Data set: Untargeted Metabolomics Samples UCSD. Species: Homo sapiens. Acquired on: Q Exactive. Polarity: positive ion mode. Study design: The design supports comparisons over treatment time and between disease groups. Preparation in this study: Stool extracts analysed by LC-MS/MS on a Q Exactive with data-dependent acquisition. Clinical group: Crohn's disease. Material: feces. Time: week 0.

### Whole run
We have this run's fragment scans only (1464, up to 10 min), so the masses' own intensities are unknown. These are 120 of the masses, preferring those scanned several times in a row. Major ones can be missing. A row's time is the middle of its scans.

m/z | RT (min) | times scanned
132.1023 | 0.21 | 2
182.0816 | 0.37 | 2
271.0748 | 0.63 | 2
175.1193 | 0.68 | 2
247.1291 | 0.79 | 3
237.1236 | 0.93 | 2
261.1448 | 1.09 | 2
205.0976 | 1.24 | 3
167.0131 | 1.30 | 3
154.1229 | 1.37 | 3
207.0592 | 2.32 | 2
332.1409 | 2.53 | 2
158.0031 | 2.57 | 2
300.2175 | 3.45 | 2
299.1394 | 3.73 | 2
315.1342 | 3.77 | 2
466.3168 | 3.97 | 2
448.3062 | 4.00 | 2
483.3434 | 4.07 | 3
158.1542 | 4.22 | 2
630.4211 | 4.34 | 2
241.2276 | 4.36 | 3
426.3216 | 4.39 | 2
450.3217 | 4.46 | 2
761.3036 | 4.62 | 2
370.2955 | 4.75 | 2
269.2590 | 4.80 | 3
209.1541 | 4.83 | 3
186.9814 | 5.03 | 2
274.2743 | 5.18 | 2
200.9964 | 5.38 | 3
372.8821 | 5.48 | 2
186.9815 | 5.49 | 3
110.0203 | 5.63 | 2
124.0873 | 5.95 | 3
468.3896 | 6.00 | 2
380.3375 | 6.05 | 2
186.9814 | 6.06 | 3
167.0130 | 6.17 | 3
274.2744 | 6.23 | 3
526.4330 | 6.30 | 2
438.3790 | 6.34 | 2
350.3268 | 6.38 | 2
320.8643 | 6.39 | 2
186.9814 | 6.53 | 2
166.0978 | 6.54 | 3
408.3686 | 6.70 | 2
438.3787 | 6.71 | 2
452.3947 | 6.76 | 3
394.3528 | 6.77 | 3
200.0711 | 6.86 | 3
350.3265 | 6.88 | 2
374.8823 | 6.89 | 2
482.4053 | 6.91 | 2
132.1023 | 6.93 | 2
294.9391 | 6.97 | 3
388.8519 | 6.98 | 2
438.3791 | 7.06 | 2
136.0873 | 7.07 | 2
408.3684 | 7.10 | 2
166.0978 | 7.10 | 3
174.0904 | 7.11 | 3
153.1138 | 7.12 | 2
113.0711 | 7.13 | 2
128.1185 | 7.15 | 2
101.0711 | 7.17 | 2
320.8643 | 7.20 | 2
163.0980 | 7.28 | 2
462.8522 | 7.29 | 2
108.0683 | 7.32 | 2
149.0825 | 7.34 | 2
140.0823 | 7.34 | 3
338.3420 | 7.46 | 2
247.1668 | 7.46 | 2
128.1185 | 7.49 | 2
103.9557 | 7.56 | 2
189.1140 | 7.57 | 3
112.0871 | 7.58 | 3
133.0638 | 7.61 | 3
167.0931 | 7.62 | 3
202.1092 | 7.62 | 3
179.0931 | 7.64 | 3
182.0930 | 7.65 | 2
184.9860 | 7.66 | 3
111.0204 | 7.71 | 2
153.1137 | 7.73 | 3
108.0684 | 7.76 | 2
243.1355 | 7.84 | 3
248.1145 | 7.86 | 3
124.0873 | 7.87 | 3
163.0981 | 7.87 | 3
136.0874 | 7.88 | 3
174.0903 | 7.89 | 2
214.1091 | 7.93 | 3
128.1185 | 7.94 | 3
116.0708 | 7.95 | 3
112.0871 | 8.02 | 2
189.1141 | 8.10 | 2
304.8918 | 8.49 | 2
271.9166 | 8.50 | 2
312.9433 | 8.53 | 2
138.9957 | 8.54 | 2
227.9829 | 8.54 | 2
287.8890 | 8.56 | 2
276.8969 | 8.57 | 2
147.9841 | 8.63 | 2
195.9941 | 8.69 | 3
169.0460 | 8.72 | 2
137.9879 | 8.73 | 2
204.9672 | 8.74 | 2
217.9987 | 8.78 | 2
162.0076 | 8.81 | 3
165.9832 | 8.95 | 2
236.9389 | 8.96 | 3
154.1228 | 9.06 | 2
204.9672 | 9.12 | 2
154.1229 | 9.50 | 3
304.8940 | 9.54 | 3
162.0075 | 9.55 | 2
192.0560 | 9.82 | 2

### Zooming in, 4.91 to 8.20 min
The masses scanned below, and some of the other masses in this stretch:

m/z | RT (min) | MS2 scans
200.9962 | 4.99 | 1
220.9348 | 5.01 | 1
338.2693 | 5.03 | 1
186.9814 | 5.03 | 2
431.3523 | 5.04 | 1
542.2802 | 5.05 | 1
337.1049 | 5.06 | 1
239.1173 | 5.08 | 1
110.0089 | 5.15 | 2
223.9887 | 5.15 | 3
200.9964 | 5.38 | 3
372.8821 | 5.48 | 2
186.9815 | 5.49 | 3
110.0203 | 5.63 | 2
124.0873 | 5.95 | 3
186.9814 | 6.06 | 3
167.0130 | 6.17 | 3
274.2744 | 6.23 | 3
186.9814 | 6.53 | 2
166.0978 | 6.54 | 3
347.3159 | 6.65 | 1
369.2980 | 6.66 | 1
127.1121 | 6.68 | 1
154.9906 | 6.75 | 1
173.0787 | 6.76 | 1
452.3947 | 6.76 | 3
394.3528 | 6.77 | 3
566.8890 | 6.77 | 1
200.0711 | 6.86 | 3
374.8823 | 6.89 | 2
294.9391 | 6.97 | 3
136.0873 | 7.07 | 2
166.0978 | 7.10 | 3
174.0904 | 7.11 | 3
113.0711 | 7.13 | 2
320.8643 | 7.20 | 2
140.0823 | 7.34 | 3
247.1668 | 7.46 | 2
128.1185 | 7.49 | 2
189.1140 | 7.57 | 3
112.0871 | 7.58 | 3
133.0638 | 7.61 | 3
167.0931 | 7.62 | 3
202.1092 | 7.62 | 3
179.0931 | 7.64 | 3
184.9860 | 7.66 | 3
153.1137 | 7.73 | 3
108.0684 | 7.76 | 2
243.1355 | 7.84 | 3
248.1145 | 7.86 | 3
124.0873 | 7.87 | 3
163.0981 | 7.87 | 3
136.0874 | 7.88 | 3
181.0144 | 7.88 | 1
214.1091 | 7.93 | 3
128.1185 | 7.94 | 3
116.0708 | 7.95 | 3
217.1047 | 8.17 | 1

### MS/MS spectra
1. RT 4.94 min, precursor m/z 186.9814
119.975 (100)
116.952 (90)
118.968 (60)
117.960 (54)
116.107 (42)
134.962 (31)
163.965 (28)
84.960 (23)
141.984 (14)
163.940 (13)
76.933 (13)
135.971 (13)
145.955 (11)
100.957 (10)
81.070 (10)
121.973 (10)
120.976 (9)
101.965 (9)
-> Reads as inorganic or metal-containing ion.

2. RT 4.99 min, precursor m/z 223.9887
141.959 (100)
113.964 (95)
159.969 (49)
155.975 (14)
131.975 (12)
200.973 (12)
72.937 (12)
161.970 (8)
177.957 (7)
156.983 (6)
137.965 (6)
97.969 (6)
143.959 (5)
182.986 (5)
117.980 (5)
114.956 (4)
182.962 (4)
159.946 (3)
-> Reads as inorganic or metal-containing ion.

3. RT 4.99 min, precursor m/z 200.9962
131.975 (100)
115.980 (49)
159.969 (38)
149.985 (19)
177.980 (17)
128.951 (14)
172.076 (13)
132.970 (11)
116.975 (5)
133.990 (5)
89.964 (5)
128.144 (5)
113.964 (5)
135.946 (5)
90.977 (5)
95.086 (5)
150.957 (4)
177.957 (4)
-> Reads as inorganic or metal-containing ion.

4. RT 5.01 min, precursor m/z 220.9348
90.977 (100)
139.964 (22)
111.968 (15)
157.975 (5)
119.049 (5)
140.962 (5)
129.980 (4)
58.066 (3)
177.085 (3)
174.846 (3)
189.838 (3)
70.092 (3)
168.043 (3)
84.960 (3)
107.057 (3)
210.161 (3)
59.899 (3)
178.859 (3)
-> Reads as inorganic or metal-containing ion.

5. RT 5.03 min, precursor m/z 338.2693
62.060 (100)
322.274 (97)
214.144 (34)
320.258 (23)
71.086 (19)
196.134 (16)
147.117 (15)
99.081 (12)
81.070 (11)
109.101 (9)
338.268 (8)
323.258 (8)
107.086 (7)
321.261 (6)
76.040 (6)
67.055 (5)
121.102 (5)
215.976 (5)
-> Tentatively the lipid NAE 18:3;O (C20H35NO3, [M+H]+).
Peaks: 338.268 C20H36NO3+ (precursor) | 320.258 C20H34NO2+ (loss of H2O) | 214.144 C11H20NO3+ | 196.134 C11H18NO2+ | 147.117 C11H15+ | 121.102 C9H13+ | 109.101 C8H13+ | 107.086 C8H11+ | 99.081 C6H11O+ | 81.070 C6H9+ | 76.040 C2H6NO2+ | 71.086 C5H11+ | 67.055 C5H7+ | 62.060 C2H8NO+

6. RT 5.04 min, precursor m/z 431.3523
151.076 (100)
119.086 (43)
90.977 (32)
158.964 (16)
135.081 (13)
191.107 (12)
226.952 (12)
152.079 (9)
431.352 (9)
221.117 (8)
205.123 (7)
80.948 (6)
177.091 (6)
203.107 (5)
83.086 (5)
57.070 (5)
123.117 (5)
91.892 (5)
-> Ion C28H47O3+, likely [M+H]+ of C28H46O3; structure open.
Peaks: 431.352 C28H47O3+ (precursor) | 221.117 C13H17O3+ | 205.123 C13H17O2+ | 203.107 C13H15O2+ | 191.107 C12H15O2+ | 177.091 C11H13O2+ | 151.076 C9H11O2+ | 135.081 C9H11O+ | 123.117 C9H15+ | 119.086 C9H11+ | 83.086 C6H11+ | 57.070 C4H9+

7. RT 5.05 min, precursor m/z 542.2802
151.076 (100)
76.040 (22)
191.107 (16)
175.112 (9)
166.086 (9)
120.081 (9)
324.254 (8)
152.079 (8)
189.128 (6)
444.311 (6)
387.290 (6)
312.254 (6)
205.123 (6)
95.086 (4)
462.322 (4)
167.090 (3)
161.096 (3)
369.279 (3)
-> Best ion formula, uncertain: C27H44NO8S+.
Peaks: 444.311 C27H42NO4+ (loss of H2O4S) | 387.290 C25H39O3+ | 324.254 C19H34NO3+ | 312.254 C18H34NO3+ | 205.123 C13H17O2+ | 191.107 C12H15O2+ | 189.128 C13H17O+ | 175.112 C12H15O+ | 166.086 C9H12NO2+ | 151.076 C9H11O2+ | 120.081 C8H10N+ | 95.086 C7H11+ | 76.040 C2H6NO2+

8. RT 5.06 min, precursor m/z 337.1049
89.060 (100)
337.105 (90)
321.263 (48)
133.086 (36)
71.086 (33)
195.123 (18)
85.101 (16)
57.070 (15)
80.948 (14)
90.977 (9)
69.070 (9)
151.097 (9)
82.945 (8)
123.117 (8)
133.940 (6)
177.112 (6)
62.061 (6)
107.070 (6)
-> Likely Diethylene glycol dibenzoate, O=C(OCCOCCOC(=O)c1ccccc1)c1ccccc1 (C18H18O5, [M+Na]+). Another ion of the same compound would help confirm this.
Peaks: 337.105 C18H18NaO5+ (precursor) | 107.070 C4H11O3+ | 85.101 C6H13+ | 71.086 C5H11+ | 69.070 C5H9+ | 57.070 C4H9+

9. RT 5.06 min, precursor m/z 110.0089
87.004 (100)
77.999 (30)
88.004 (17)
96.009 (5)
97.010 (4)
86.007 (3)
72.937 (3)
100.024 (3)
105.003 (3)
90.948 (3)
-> Reads as magnesium adduct ion (MgC3H4NO2+).

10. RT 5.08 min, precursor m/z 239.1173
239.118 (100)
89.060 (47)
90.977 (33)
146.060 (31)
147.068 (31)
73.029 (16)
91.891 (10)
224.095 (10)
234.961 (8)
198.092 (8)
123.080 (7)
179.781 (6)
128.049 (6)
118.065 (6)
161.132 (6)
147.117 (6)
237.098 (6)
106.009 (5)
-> Best ion formula, uncertain: C15H15N2O+. This spectrum alone may not be enough to confirm it.

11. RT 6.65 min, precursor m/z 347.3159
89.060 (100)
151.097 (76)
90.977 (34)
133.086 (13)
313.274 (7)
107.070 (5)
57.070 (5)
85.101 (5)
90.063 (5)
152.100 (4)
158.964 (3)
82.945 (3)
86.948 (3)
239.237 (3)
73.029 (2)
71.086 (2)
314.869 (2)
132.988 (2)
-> [M+H]+ of C20H42O4; probably 2-[2-(2-tetradecoxyethoxy)ethoxy]ethanol, CCCCCCCCCCCCCCOCCOCCOCCO or a near isomer. Class: Organooxygen compounds.
Peaks: 313.274 C19H37O3+ | 151.097 C6H15O4+ | 107.070 C4H11O3+ | 85.101 C6H13+ | 57.070 C4H9+

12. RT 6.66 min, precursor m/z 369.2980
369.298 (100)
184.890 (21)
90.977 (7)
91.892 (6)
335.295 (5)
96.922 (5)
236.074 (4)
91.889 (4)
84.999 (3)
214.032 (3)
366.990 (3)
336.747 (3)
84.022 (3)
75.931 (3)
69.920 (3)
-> Comes out with scan 11, and together they fit one molecule, C20H42O4, as [M+H]+ there and [M+Na]+ here. So this ion is probably C20H42NaO4+.

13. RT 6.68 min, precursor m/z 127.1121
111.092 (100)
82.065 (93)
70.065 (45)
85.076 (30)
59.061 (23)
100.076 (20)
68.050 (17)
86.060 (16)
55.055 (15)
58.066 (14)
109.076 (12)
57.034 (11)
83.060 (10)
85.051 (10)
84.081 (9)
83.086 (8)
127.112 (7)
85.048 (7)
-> By mass alone: 111.092 C6H11N2+, 85.076 C4H9N2+, 84.081 C5H10N+, 83.086 C6H11+, 83.060 C4H7N2+, 82.065 C5H8N+, 70.065 C4H8N+, 68.050 C4H6N+, 59.061 C2H7N2+, 58.066 C3H8N+, 57.034 C3H5O+, 55.055 C4H7+. Often a marker: 70.065 (proline immonium); isomers are possible. Formula: undetermined. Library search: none.

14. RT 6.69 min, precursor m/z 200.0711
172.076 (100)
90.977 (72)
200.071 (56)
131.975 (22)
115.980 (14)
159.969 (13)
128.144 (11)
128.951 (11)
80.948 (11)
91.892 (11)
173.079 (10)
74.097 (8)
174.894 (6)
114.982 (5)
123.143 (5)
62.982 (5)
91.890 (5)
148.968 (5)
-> Mass differences fit CO to 172.076. Formula: undetermined. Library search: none.

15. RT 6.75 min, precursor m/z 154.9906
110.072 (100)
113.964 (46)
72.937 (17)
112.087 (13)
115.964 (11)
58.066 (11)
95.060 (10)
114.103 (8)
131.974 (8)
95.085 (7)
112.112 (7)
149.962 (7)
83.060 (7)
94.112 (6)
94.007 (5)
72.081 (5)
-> Reads as iron adduct ion (FeC4H7N2O+). This scan alone may not settle the call.

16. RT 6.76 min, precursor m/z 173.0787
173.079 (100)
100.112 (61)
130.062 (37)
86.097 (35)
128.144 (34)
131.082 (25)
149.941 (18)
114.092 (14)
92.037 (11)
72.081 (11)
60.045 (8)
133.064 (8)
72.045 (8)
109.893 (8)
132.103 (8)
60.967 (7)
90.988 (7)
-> By mass alone: 131.082 C5H11N2O2+. Formula: undetermined. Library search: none.

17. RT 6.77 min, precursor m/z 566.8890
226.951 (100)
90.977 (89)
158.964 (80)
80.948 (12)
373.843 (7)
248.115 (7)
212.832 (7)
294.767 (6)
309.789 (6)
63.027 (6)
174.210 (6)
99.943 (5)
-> Reads as salt cluster ion.

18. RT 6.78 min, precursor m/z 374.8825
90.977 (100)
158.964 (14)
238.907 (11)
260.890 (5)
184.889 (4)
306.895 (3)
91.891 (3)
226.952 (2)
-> Reads as inorganic or metal-containing ion.

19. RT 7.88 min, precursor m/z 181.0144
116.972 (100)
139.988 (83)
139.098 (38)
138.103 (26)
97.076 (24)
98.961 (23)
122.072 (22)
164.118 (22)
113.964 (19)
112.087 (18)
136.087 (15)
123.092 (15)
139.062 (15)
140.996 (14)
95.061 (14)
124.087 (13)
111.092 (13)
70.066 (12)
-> Reads as nickel adduct ion (NiC6H9N3+).

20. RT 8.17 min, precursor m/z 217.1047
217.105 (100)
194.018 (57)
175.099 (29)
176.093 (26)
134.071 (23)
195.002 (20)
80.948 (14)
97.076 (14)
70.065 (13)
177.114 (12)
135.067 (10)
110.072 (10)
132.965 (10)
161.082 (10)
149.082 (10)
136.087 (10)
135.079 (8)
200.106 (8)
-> By mass alone: 149.082 C7H9N4+, 136.087 C7H10N3+, 135.067 C6H7N4+, 134.071 C7H8N3+, 110.072 C5H8N3+, 97.076 C5H9N2+, 70.065 C4H8N+. Often a marker: 110.072 (histidine immonium), 70.065 (proline immonium); isomers are possible. Formula: undetermined. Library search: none.

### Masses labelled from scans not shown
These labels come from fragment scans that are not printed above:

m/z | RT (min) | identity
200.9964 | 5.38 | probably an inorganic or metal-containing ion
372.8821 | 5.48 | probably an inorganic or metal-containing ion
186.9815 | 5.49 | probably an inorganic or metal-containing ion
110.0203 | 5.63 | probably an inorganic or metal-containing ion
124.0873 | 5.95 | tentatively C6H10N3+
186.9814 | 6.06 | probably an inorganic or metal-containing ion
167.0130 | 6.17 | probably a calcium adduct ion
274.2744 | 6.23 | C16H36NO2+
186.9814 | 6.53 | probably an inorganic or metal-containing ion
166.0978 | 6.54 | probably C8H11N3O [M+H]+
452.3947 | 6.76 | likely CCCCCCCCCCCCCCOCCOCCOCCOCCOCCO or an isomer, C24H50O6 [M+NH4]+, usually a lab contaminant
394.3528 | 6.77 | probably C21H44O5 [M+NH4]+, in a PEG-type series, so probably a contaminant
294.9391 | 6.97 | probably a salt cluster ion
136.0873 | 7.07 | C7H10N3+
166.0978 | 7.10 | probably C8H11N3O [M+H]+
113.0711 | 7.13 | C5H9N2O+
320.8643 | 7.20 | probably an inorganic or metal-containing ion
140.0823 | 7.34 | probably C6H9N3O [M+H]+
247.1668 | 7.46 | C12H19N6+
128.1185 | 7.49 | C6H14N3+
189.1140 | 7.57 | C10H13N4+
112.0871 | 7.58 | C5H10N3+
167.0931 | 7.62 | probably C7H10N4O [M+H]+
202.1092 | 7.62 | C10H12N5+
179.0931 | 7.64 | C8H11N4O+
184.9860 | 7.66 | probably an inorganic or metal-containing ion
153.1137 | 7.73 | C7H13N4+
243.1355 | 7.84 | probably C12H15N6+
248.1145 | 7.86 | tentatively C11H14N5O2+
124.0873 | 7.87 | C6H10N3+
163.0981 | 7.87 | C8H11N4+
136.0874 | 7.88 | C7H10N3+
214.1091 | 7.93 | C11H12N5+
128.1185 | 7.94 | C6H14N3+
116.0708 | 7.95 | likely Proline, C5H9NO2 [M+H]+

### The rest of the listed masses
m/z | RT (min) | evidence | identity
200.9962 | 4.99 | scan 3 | probably an inorganic or metal-containing ion
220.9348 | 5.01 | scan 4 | probably an inorganic or metal-containing ion
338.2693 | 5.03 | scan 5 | tentatively NAE 18:3;O, C20H35NO3 [M+H]+
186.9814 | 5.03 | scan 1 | probably an inorganic or metal-containing ion
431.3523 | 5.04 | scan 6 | probably C28H46O3 [M+H]+
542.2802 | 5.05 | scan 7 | tentatively C27H44NO8S+
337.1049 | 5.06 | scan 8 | likely Diethylene glycol dibenzoate, C18H18O5 [M+Na]+, usually a lab contaminant
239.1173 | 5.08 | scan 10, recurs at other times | tentatively C15H15N2O+ (perhaps background, or a peak's tail)
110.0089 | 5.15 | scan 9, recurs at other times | probably a magnesium adduct ion (perhaps background, or a peak's tail)
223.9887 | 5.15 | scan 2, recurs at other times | probably an inorganic or metal-containing ion (perhaps background, or a peak's tail)
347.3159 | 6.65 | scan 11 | likely 2-[2-(2-tetradecoxyethoxy)ethoxy]ethanol or an isomer, C20H42O4 [M+H]+, usually a lab contaminant
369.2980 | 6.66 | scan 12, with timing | probably [M+Na]+ of the molecule that gives 347.3159 (likely 2-[2-(2-tetradecoxyethoxy)ethoxy]ethanol or an isomer), usually a lab contaminant
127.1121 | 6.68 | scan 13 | unknown
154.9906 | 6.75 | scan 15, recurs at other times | probably an iron adduct ion (perhaps background, or a peak's tail)
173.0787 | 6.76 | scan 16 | unknown
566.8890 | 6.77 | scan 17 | probably a salt cluster ion
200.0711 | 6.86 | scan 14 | unknown
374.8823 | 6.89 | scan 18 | probably an inorganic or metal-containing ion
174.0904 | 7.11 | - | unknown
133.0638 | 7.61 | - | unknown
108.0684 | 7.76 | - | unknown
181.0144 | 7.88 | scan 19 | probably a nickel adduct ion
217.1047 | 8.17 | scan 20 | unknown

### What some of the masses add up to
- At 6.65 min, 2 masses probably come from one molecule, likely 2-[2-(2-tetradecoxyethoxy)ethoxy]ethanol or an isomer (C20H42O4), usually a lab contaminant: 347.3159 [M+H]+ and 369.2980 [M+Na]+.